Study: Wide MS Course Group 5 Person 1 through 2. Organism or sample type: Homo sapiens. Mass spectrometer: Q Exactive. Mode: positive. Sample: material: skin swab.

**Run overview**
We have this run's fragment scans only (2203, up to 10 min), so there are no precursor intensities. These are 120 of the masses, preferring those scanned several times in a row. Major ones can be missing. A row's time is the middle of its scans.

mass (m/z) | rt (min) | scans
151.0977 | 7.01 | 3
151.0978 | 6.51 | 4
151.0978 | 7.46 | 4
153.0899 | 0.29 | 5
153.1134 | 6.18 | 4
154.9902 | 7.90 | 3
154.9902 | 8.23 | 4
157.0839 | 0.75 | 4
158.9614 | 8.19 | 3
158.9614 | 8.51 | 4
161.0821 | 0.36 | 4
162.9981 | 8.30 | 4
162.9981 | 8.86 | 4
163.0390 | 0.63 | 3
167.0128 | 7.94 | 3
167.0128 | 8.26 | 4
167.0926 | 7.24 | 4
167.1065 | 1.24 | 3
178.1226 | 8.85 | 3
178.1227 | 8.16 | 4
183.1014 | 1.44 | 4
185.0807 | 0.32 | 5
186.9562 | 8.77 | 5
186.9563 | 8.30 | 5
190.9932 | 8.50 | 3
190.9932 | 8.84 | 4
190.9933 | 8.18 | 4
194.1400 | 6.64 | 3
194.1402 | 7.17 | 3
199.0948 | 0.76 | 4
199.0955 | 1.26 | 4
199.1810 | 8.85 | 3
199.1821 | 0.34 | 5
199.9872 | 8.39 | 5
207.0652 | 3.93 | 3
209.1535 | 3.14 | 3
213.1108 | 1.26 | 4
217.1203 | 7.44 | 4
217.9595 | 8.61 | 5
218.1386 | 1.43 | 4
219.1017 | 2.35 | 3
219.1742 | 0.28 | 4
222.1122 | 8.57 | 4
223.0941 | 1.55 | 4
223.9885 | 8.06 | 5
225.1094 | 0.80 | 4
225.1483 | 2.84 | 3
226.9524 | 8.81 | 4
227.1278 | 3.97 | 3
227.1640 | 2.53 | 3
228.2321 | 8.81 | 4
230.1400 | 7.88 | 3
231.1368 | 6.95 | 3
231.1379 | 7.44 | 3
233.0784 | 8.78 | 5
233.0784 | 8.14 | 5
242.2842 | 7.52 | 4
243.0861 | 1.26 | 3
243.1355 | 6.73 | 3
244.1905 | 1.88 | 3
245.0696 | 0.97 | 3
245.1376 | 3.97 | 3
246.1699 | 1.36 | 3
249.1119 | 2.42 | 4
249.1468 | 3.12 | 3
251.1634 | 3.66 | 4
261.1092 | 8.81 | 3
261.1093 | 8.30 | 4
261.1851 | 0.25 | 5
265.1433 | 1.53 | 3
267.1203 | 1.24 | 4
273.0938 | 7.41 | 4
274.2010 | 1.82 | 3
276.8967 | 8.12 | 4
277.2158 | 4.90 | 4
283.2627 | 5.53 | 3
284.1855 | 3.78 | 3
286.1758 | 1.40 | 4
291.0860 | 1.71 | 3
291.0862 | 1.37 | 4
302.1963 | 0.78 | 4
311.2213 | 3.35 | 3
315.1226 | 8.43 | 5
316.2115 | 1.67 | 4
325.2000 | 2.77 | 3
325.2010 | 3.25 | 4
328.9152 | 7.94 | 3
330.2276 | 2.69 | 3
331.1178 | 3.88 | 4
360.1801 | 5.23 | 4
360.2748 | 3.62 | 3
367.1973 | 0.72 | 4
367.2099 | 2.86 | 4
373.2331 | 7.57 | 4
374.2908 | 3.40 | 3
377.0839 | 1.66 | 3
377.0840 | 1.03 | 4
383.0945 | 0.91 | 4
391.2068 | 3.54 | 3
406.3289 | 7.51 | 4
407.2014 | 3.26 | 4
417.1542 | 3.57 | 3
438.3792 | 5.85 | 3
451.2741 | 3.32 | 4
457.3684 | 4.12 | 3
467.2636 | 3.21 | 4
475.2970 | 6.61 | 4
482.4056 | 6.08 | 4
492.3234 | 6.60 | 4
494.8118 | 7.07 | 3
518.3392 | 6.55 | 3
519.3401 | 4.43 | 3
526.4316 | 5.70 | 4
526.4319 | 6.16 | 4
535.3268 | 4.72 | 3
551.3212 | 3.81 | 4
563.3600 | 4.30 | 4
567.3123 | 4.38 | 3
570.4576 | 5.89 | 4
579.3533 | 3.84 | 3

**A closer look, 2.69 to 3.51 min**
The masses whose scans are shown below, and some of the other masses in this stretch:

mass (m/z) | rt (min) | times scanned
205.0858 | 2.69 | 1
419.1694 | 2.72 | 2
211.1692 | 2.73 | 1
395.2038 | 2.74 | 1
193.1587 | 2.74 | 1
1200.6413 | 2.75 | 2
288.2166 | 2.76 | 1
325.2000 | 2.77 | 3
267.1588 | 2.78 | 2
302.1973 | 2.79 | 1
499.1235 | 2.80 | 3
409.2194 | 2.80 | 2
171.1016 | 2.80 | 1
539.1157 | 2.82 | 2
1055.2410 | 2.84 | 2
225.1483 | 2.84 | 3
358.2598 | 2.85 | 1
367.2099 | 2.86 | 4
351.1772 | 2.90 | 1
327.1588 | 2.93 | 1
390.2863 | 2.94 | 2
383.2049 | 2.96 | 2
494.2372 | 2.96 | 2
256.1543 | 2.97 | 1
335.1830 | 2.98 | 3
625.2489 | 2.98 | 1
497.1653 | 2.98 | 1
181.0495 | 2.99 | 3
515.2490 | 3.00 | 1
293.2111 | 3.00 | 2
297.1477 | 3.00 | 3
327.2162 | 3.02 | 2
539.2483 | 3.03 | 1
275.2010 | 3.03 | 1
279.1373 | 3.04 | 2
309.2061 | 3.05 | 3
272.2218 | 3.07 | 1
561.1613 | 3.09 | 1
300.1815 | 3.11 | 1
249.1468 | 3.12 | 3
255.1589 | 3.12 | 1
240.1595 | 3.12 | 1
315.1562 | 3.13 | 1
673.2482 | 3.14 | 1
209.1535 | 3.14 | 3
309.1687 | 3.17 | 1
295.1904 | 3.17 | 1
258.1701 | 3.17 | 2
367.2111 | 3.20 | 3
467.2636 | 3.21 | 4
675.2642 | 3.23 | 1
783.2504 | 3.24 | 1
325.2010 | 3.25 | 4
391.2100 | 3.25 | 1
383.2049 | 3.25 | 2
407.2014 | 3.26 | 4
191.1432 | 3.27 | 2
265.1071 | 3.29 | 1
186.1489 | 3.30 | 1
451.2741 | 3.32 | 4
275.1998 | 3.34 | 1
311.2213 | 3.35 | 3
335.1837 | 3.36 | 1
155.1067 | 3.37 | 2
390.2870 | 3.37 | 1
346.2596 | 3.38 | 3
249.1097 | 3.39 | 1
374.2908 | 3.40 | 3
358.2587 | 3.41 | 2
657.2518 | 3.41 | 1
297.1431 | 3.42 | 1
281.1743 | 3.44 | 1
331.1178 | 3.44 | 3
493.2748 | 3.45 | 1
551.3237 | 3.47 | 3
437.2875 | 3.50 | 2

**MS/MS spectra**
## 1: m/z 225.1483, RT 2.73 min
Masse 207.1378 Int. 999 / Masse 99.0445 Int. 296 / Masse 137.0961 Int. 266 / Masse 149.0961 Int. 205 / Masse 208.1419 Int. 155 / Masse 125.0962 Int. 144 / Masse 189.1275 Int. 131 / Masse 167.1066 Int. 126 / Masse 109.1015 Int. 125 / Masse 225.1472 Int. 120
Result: Ion formula C13H21O3+; adduct and structure open.
Assigned peaks: 99.0445 = C5H7O2+; 109.1015 = C8H13+; 137.0961 = C9H13O+ (C4H8O2 lost); 149.0961 = C10H13O+ (C3H8O2 lost); 167.1066 = C10H15O2+ (C3H6O lost); 189.1275 = C13H17O+ (2 H2O lost); 207.1378 = C13H19O2+ (H2O lost); 225.1472 = C13H21O3+ (precursor)

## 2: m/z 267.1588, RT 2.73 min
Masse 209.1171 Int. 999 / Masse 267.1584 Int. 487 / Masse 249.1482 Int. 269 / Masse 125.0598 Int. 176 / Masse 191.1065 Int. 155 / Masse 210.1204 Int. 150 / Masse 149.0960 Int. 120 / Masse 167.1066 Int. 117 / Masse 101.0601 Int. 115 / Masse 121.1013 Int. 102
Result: Ion formula C15H23O4+; adduct and structure open.
Assigned peaks: 101.0601 = C5H9O2+; 125.0598 = C7H9O2+; 149.0960 = C10H13O+; 167.1066 = C10H15O2+; 191.1065 = C12H15O2+ (C3H8O2 lost); 209.1171 = C12H17O3+ (C3H6O lost); 249.1482 = C15H21O3+ (H2O lost); 267.1584 = C15H23O4+ (precursor)

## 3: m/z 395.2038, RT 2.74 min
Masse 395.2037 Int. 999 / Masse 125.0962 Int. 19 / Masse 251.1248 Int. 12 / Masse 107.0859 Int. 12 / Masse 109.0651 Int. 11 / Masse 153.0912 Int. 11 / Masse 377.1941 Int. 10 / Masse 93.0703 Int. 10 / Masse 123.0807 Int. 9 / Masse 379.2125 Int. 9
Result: C19H32NaO7+; most likely C19H32O7 as [M+Na]+. No structure assigned.
Assigned peaks: 93.0703 = C7H9+; 107.0859 = C8H11+; 109.0651 = C7H9O+; 153.0912 = C9H13O2+; 251.1248 = C12H20NaO4+; 377.1941 = C19H30NaO6+ (H2O lost); 395.2037 = C19H32NaO7+ (precursor)

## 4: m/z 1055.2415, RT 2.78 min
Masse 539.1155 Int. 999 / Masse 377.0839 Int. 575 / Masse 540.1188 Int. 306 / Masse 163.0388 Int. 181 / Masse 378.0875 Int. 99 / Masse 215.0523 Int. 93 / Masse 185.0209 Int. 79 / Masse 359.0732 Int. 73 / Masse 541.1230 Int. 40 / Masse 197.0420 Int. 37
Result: Ion formula C50H48NaO24+; adduct and structure open. Some main peaks are unassigned, so the spectrum may be mixed.

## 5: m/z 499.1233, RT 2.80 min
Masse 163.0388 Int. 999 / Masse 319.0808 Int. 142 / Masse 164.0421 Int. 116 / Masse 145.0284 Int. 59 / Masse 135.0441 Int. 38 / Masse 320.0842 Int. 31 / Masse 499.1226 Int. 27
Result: C25H24O12, seen as [M+H-H2O]+. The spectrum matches Isochlorogenic acid A, O=C(C=Cc1ccc(O)c(O)c1)OC1CC(O)(C(=O)O)CC(OC(=O)C=Cc2ccc(O)c(O)c2)C1O (MSI level 2). The isomer Cynarin (O=C(C=Cc1ccc(O)c(O)c1)OC1CC(OC(=O)C=Cc2ccc(O)c(O)c2)(C(=O)O)CC(O)C1O) fits about as well. Compound class: Organooxygen compounds.
Assigned peaks: 135.0441 = C8H7O2+; 145.0284 = C9H5O2+; 163.0388 = C9H7O3+; 319.0808 = C16H15O7+; 499.1226 = C25H23O11+ (precursor)

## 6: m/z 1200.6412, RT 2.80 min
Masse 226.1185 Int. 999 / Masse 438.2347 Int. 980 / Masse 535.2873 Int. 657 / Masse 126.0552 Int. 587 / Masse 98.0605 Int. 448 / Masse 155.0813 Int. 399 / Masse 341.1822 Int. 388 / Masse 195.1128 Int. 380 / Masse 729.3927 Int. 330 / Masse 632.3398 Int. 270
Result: Fragments with one fitting formula: 126.0552 C6H8NO2+, 98.0605 C5H8NO+. Formula: undetermined. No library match.

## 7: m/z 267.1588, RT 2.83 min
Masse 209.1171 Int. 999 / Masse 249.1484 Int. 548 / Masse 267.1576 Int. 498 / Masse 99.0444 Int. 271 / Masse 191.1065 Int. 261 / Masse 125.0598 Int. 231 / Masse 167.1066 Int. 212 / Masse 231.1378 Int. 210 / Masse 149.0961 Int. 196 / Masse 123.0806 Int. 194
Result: Ion formula C15H23O4+; adduct and structure open.
Assigned peaks: 99.0444 = C5H7O2+; 125.0598 = C7H9O2+; 149.0961 = C10H13O+; 167.1066 = C10H15O2+; 191.1065 = C12H15O2+ (C3H8O2 lost); 209.1171 = C12H17O3+ (C3H6O lost); 231.1378 = C15H19O2+ (2 H2O lost); 249.1484 = C15H21O3+ (H2O lost); 267.1576 = C15H23O4+ (precursor)

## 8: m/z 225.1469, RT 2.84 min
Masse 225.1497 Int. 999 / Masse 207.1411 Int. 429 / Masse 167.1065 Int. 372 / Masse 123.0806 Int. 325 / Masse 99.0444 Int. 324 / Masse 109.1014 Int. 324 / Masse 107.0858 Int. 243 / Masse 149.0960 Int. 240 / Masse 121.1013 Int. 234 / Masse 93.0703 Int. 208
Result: C13H21O3+; most likely C13H20O3 as [M+H]+. No structure assigned.
Assigned peaks: 93.0703 = C7H9+; 99.0444 = C5H7O2+; 107.0858 = C8H11+; 109.1014 = C8H13+; 149.0960 = C10H13O+ (C3H8O2 lost); 167.1065 = C10H15O2+ (C3H6O lost); 225.1497 = C13H21O3+ (precursor)

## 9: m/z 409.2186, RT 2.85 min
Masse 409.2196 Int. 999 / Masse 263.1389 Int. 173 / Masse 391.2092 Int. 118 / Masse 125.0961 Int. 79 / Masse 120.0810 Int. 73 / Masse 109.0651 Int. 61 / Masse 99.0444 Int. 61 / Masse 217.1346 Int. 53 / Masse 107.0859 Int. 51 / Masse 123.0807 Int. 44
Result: Mass differences fit H2O to 391.2092. Ranked ion formulas (unconfirmed): C17H33N2O9+ 0.53. The first would be C17H32N2O9 as [M+H]+. If C17H33N2O9+: fragment formulas: 391.2092 C17H31N2O8+, 263.1389 C14H19N2O3+, 217.1346 C13H17N2O+, 120.0810 C8H10N+, 109.0651 C7H9O+, 107.0859 C8H11+, 99.0444 C5H7O2+. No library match.

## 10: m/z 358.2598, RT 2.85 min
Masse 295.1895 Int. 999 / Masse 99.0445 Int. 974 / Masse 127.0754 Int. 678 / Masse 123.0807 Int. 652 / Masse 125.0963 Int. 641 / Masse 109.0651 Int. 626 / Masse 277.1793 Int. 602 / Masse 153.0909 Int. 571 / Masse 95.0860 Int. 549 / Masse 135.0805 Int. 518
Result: Fragments with one fitting formula: 127.0754 C7H11O2+, 109.0651 C7H9O+, 99.0445 C5H7O2+, 95.0860 C7H11+. Ranked ion formulas (unconfirmed): C19H36NO5+ 0.47. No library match.

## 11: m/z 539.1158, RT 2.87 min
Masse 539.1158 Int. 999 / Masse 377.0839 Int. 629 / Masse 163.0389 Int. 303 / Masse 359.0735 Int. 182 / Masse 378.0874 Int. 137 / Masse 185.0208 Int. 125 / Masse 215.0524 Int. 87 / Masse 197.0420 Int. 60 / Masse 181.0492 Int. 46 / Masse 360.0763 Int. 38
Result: Ion formula C25H24NaO12+; adduct and structure open. Likely class: Organooxygen compounds.
Assigned peaks: 163.0389 = C9H7O3+; 181.0492 = C9H9O4+; 185.0208 = C9H6NaO3+; 197.0420 = C7H10NaO5+; 215.0524 = C7H12NaO6+; 359.0735 = C16H16NaO8+; 377.0839 = C16H18NaO9+; 539.1158 = C25H24NaO12+ (precursor)

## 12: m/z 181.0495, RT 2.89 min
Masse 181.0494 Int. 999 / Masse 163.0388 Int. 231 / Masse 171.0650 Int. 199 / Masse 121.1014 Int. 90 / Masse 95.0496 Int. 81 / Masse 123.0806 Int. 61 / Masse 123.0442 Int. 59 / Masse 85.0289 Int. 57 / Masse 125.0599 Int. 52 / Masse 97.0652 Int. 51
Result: Ion formula C9H9O4+; adduct and structure open. May be an in-source fragment.
Assigned peaks: 85.0289 = C4H5O2+ (C5H4O2 lost); 95.0496 = C6H7O+ (C3H2O3 lost); 97.0652 = C6H9O+ (C3O3 lost); 123.0442 = C7H7O2+ (C2H2O2 lost); 125.0599 = C7H9O2+ (C2O2 lost); 163.0388 = C9H7O3+ (H2O lost); 181.0494 = C9H9O4+ (precursor)

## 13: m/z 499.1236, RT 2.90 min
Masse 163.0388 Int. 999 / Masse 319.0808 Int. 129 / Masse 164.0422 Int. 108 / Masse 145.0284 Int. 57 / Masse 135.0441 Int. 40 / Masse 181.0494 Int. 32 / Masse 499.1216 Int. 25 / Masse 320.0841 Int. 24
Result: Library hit: Isochlorogenic acid A; C25H24O12; [M+H-H2O]+; O=C(C=Cc1ccc(O)c(O)c1)OC1CC(O)(C(=O)O)CC(OC(=O)C=Cc2ccc(O)c(O)c2)C1O. Alternative with the same formula: Cynarin (O=C(C=Cc1ccc(O)c(O)c1)OC1CC(OC(=O)C=Cc2ccc(O)c(O)c2)(C(=O)O)CC(O)C1O). (Organooxygen compounds).
Assigned peaks: 135.0441 = C8H7O2+; 145.0284 = C9H5O2+; 163.0388 = C9H7O3+; 181.0494 = C9H9O4+; 319.0808 = C16H15O7+; 499.1216 = C25H23O11+ (precursor)

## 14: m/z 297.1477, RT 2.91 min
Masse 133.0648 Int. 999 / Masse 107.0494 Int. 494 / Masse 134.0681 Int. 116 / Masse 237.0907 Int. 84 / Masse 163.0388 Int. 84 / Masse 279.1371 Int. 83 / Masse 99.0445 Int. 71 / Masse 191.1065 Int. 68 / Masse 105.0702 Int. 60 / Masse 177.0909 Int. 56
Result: Ion formula C19H21O3+; adduct and structure open.
Assigned peaks: 99.0445 = C5H7O2+; 105.0702 = C8H9+; 107.0494 = C7H7O+; 133.0648 = C9H9O+; 163.0388 = C9H7O3+; 177.0909 = C11H13O2+; 191.1065 = C12H15O2+; 237.0907 = C16H13O2+ (C3H8O lost); 279.1371 = C19H19O2+ (H2O lost)

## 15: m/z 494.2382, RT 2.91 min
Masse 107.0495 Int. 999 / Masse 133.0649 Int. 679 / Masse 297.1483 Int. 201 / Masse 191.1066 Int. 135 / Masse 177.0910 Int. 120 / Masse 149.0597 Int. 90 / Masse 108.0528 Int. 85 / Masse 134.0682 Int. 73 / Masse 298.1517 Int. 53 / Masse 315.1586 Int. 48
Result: Level 2: 1,7-bis(4-hydroxyphenyl)-5-[(2R,3R,4S,5S,6R)-3,4,5-trihydroxy-6-(hydroxymethyl)oxan-2-yl]oxyheptan-3-one | C25H32O9 | [M+NH4]+ | O=C(CCc1ccc(O)cc1)CC(CCc1ccc(O)cc1)OC1OC(CO)C(O)C(O)C1O Isomers are not excluded. (Diarylheptanoids).
Assigned peaks: 107.0495 = C7H7O+; 133.0649 = C9H9O+; 149.0597 = C9H9O2+; 177.0910 = C11H13O2+; 191.1066 = C12H15O2+; 297.1483 = C19H21O3+; 315.1586 = C19H23O4+

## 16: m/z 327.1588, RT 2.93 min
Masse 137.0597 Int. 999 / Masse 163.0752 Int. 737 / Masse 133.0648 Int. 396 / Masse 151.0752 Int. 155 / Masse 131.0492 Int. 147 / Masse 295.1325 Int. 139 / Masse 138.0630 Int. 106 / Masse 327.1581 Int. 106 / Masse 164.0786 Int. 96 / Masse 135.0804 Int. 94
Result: Ion formula C20H23O4+; adduct and structure open.
Assigned peaks: 131.0492 = C9H7O+; 133.0648 = C9H9O+; 137.0597 = C8H9O2+; 151.0752 = C9H11O2+; 163.0752 = C10H11O2+; 295.1325 = C19H19O3+ (CH4O lost); 327.1581 = C20H23O4+ (precursor)

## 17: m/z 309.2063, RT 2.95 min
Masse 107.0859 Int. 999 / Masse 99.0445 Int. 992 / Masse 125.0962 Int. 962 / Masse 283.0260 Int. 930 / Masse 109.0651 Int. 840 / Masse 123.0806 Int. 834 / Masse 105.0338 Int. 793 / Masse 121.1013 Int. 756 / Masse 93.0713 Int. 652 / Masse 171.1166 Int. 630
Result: Ion formula C18H29O4+; adduct and structure open.
Assigned peaks: 99.0445 = C5H7O2+; 105.0338 = C7H5O+; 107.0859 = C8H11+; 109.0651 = C7H9O+

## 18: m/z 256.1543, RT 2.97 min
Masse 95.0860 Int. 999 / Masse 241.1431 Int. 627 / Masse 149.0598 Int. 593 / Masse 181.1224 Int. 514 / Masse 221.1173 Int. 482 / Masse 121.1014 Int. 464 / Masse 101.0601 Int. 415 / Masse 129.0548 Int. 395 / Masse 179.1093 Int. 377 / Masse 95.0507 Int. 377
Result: Ion formula probably C13H22NO4+.
Assigned peaks: 95.0860 = C7H11+; 101.0601 = C5H9O2+; 129.0548 = C6H9O3+; 181.1224 = C11H17O2+ (C2H5NO2 lost); 221.1173 = C13H17O3+ (H2O + NH3 lost)

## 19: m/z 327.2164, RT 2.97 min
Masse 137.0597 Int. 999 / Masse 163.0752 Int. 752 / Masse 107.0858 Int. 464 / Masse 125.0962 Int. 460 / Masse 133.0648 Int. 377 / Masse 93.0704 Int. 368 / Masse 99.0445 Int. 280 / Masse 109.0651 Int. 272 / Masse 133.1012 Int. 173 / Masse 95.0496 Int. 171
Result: C18H31O5+; most likely C18H30O5 as [M+H]+. No structure assigned.
Assigned peaks: 93.0704 = C7H9+; 95.0496 = C6H7O+; 99.0445 = C5H7O2+; 107.0858 = C8H11+; 109.0651 = C7H9O+; 133.0648 = C9H9O+; 137.0597 = C8H9O2+; 163.0752 = C10H11O2+

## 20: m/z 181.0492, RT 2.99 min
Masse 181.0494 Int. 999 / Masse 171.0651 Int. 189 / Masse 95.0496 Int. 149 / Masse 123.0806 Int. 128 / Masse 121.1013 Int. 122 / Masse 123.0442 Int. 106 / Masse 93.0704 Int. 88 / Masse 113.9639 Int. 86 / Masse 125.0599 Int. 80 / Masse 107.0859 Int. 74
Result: Ion formula C9H9O4+; adduct and structure open. May be an in-source fragment.

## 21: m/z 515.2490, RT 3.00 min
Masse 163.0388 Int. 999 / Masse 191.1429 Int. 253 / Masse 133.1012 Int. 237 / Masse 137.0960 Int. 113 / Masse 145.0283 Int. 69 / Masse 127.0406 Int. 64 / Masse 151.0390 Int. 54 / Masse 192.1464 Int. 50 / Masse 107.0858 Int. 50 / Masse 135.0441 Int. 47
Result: Ion formula probably C25H39O11+. This scan alone may not settle the call.
Assigned peaks: 107.0858 = C8H11+; 135.0441 = C8H7O2+; 137.0960 = C9H13O+; 145.0283 = C9H5O2+; 151.0390 = C8H7O3+; 163.0388 = C9H7O3+; 191.1429 = C13H19O+

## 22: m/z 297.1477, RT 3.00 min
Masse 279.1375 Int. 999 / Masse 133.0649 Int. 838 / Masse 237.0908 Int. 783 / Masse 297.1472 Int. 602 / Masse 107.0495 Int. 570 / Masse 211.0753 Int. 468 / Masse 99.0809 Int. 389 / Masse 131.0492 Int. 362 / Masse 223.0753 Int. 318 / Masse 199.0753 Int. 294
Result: C19H21O3+; most likely C19H20O3 as [M+H]+. No structure assigned.
Assigned peaks: 99.0809 = C6H11O+; 107.0495 = C7H7O+; 131.0492 = C9H7O+; 133.0649 = C9H9O+; 199.0753 = C13H11O2+ (C6H10O lost); 211.0753 = C14H11O2+ (C5H10O lost); 223.0753 = C15H11O2+ (C4H10O lost); 237.0908 = C16H13O2+ (C3H8O lost); 279.1375 = C19H19O2+ (H2O lost); 297.1472 = C19H21O3+ (precursor)

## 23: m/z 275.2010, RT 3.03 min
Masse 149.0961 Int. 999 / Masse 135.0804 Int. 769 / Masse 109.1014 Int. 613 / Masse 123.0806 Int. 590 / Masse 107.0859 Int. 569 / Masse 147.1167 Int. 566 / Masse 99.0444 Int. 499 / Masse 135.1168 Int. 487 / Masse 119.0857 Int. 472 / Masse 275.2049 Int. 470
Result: Ion formula C18H27O2+; adduct and structure open.
Assigned peaks: 99.0444 = C5H7O2+; 107.0859 = C8H11+; 109.1014 = C8H13+; 119.0857 = C9H11+; 135.1168 = C10H15+; 147.1167 = C11H15+; 149.0961 = C10H13O+

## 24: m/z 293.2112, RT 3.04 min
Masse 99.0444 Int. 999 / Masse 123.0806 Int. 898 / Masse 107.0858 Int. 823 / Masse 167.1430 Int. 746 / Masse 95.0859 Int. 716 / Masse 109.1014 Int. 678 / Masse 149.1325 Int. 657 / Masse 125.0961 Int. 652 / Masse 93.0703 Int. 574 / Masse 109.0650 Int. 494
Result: Ion formula C18H29O3+; adduct and structure open.
Assigned peaks: 93.0703 = C7H9+; 95.0859 = C7H11+; 99.0444 = C5H7O2+; 107.0858 = C8H11+; 109.0650 = C7H9O+; 109.1014 = C8H13+; 149.1325 = C11H17+; 167.1430 = C11H19O+

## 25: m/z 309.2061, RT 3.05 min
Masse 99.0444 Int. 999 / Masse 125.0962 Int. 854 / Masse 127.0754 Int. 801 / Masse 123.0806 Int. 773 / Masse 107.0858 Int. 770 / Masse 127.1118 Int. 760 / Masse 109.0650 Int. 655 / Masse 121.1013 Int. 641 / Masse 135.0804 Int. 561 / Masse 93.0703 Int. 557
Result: Ion formula C18H29O4+; adduct and structure open.
Assigned peaks: 93.0703 = C7H9+; 99.0444 = C5H7O2+; 107.0858 = C8H11+; 109.0650 = C7H9O+; 127.0754 = C7H11O2+; 127.1118 = C8H15O+

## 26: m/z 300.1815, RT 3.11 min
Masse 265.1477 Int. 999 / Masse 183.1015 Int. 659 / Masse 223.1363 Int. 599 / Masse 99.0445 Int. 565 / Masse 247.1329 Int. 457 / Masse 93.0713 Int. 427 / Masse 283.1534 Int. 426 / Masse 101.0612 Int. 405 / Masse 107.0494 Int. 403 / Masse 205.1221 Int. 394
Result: C15H26NO5+; most likely C15H22O5 as [M+NH4]+. No structure assigned.
Assigned peaks: 99.0445 = C5H7O2+; 107.0494 = C7H7O+; 183.1015 = C10H15O3+; 205.1221 = C13H17O2+; 247.1329 = C15H19O3+ (2 H2O + NH3 lost); 283.1534 = C15H23O5+ (NH3 lost)

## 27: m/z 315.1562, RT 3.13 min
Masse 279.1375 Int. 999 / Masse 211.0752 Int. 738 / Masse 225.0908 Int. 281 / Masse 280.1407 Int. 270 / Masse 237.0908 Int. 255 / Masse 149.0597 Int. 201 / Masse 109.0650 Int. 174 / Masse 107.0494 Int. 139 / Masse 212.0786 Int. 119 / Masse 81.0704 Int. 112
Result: Fragments with one fitting formula: 109.0650 C7H9O+, 107.0494 C7H7O+, 81.0704 C6H9+. Formula: undetermined. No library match.

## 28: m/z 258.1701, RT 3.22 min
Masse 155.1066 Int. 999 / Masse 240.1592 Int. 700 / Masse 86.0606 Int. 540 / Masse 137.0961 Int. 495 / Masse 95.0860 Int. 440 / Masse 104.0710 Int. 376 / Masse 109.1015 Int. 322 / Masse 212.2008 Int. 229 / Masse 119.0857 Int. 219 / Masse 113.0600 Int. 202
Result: Ion formula C13H24NO4+; adduct and structure open.
Assigned peaks: 86.0606 = C4H8NO+; 95.0860 = C7H11+; 104.0710 = C4H10NO2+; 109.1015 = C8H13+; 113.0600 = C6H9O2+; 119.0857 = C9H11+; 137.0961 = C9H13O+; 155.1066 = C9H15O2+; 240.1592 = C13H22NO3+ (H2O lost)

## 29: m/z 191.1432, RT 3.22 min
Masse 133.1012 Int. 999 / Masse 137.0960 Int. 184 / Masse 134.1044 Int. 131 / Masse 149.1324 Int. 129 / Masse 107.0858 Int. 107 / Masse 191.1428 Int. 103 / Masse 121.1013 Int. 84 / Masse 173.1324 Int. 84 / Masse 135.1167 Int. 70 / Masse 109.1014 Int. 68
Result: Ion formula C13H19O+; adduct and structure open.
Assigned peaks: 107.0858 = C8H11+ (C5H8O lost); 109.1014 = C8H13+ (C5H6O lost); 135.1167 = C10H15+ (C3H4O lost); 137.0960 = C9H13O+ (C4H6 lost); 149.1324 = C11H17+ (C2H2O lost); 173.1324 = C13H17+ (H2O lost); 191.1428 = C13H19O+ (precursor)
Ranked candidates: CC1=CC(=O)CC(C)(C)C1C=CC(C)O as [M+H-H2O]+: 5%; 4-(2,6,6-Trimethylcyclohexa-1,3-dienyl)but-3-en-2-one, CC(=O)C=CC1=C(C)C=CCC1(C)C as [M+H]+: 5%; CC(=O)C=CC1C(C)=CCC(O)C1(C)C as [M+H-H2O]+: 4%; Megastigmatrienone, C=CC=CC1C(C)=CC(=O)CC1(C)C as [M+H]+: 3%; not listed: 83%

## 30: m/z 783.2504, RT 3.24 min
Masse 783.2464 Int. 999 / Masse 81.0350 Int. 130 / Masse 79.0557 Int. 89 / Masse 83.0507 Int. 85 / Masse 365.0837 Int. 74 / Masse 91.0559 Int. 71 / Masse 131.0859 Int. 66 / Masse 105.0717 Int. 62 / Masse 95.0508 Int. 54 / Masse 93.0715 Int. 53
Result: C37H44NaO17+; most likely C37H44O17 as [M+Na]+. No structure assigned.

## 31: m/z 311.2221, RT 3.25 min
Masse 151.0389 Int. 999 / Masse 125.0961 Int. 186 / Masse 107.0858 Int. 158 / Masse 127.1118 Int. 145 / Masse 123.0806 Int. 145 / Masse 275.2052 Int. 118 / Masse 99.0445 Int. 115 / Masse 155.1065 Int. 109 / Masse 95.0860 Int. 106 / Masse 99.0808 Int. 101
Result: Ion formula C18H31O4+; adduct and structure open.
Assigned peaks: 95.0860 = C7H11+; 99.0445 = C5H7O2+; 99.0808 = C6H11O+; 107.0858 = C8H11+; 127.1118 = C8H15O+; 151.0389 = C8H7O3+; 155.1065 = C9H15O2+

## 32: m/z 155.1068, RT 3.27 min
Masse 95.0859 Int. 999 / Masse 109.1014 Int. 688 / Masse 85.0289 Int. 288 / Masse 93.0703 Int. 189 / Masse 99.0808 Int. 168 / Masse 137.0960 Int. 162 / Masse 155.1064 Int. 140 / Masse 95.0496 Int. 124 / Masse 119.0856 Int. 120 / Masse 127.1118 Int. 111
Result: Ion formula C9H15O2+; adduct and structure open.
Assigned peaks: 85.0289 = C4H5O2+ (C5H10 lost); 93.0703 = C7H9+ (C2H6O2 lost); 95.0496 = C6H7O+ (C3H8O lost); 95.0859 = C7H11+ (C2H4O2 lost); 99.0808 = C6H11O+ (C3H4O lost); 109.1014 = C8H13+ (CH2O2 lost); 119.0856 = C9H11+ (2 H2O lost); 127.1118 = C8H15O+ (CO lost); 137.0960 = C9H13O+ (H2O lost); 155.1064 = C9H15O2+ (precursor)

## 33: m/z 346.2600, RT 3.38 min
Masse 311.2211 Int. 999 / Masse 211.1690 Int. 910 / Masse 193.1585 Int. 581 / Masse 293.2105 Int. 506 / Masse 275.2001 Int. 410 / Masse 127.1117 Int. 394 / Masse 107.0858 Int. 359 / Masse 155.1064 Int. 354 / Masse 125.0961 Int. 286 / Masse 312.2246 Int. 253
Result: C18H36NO5+; most likely C18H32O5 as [M+NH4]+. No structure assigned.
Assigned peaks: 107.0858 = C8H11+; 127.1117 = C8H15O+; 155.1064 = C9H15O2+; 211.1690 = C13H23O2+; 275.2001 = C18H27O2+; 293.2105 = C18H29O3+ (2 H2O + NH3 lost); 311.2211 = C18H31O4+ (H2O + NH3 lost)

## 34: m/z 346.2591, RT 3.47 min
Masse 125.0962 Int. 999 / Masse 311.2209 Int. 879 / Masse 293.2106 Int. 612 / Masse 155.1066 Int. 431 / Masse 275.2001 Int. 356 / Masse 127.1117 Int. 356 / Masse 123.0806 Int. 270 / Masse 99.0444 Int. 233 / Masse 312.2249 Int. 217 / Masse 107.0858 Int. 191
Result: C18H36NO5+; most likely C18H32O5 as [M+NH4]+. No structure assigned.
Assigned peaks: 99.0444 = C5H7O2+; 107.0858 = C8H11+; 127.1117 = C8H15O+; 155.1066 = C9H15O2+; 275.2001 = C18H27O2+; 293.2106 = C18H29O3+ (2 H2O + NH3 lost); 311.2209 = C18H31O4+ (H2O + NH3 lost)

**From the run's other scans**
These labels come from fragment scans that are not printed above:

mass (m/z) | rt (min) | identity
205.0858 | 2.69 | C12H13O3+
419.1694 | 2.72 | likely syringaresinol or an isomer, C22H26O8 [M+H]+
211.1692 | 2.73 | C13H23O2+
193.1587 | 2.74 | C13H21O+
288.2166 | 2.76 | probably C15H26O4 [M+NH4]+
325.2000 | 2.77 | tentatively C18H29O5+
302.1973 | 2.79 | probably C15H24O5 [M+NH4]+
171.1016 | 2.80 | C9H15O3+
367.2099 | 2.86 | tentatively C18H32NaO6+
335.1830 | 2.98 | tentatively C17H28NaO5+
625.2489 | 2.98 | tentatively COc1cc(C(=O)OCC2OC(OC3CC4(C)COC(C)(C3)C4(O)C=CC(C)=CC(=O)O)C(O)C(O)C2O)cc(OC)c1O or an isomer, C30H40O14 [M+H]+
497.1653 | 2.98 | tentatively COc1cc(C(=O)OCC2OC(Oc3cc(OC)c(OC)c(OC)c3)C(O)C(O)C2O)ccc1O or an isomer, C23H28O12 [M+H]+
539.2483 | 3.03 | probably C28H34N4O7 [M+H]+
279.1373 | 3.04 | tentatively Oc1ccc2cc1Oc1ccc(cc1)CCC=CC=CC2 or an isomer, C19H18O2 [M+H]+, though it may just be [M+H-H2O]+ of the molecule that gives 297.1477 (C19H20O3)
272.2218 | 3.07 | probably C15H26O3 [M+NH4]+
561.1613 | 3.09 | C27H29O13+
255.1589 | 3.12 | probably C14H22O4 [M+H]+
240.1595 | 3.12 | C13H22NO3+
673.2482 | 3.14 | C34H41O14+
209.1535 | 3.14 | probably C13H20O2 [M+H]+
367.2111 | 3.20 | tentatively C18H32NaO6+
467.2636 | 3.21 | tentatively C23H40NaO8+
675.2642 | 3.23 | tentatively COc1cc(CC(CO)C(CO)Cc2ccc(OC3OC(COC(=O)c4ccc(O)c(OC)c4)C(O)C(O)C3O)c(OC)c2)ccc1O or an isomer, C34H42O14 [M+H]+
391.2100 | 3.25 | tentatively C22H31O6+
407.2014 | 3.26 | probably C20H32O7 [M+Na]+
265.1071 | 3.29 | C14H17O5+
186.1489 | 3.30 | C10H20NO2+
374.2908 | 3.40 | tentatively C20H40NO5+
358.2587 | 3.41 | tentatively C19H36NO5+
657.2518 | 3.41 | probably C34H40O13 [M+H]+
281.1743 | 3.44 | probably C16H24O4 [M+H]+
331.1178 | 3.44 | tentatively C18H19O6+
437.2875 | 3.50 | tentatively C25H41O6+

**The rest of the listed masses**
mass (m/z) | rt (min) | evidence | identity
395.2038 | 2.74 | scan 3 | probably C19H32O7 [M+Na]+
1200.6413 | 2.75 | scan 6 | no label
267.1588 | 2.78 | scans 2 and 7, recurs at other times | C15H23O4+ (perhaps background, or a peak's tail)
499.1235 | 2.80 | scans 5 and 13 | putatively Isochlorogenic acid A or an isomer, C25H24O12 [M+H-H2O]+
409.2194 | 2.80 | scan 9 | no label
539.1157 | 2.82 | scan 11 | C25H24NaO12+
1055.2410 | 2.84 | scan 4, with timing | probably [2M+Na]+ of the molecule that gives 499.1235 (putatively Isochlorogenic acid A or an isomer)
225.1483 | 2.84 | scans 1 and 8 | probably C13H20O3 [M+H]+
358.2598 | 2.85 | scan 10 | no label
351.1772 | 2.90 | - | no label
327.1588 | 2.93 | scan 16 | C20H23O4+
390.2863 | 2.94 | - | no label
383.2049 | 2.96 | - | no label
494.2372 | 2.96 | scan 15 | putatively 1,7-bis(4-hydroxyphenyl)-5-[(2R,3R,4S,5S,6R)-3,4,5-trihydroxy-6-(hydroxymethyl)oxan-2-yl]oxyheptan-3-one or an isomer, C25H32O9 [M+NH4]+
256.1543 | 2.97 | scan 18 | tentatively C13H22NO4+
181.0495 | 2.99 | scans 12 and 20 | C9H9O4+
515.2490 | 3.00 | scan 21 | tentatively C25H39O11+
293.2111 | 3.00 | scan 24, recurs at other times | C18H29O3+ (perhaps background, or a peak's tail)
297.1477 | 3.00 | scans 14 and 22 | probably C19H20O3 [M+H]+
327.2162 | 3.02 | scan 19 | probably C18H30O5 [M+H]+
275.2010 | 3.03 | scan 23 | C18H27O2+
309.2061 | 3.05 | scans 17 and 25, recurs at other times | C18H29O4+ (perhaps background, or a peak's tail)
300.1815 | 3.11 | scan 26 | probably C15H22O5 [M+NH4]+
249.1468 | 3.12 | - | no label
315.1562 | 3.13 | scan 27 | no label
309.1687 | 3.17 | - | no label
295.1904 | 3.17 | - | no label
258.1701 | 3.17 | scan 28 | C13H24NO4+
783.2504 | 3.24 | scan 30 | probably C37H44O17 [M+Na]+
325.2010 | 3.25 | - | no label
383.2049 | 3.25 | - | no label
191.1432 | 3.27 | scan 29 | C13H19O+
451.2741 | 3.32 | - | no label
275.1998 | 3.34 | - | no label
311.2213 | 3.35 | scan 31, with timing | probably [M+H-H2O]+ of the molecule that gives 346.2596 (C18H32O5)
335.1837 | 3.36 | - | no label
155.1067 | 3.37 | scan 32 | C9H15O2+
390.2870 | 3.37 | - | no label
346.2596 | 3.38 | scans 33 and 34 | probably C18H32O5 [M+NH4]+
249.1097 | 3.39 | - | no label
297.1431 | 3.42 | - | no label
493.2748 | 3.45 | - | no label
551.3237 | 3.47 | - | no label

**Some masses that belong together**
- At 2.80 min, 2 masses probably come from one molecule, putatively Isochlorogenic acid A or an isomer (C25H24O12): 499.1235 [M+H-H2O]+ and 1055.2410 [2M+Na]+.
- At 3.38 min, 2 masses probably come from one molecule, C18H32O5: 346.2596 [M+NH4]+ and 311.2213 [M+H-H2O]+.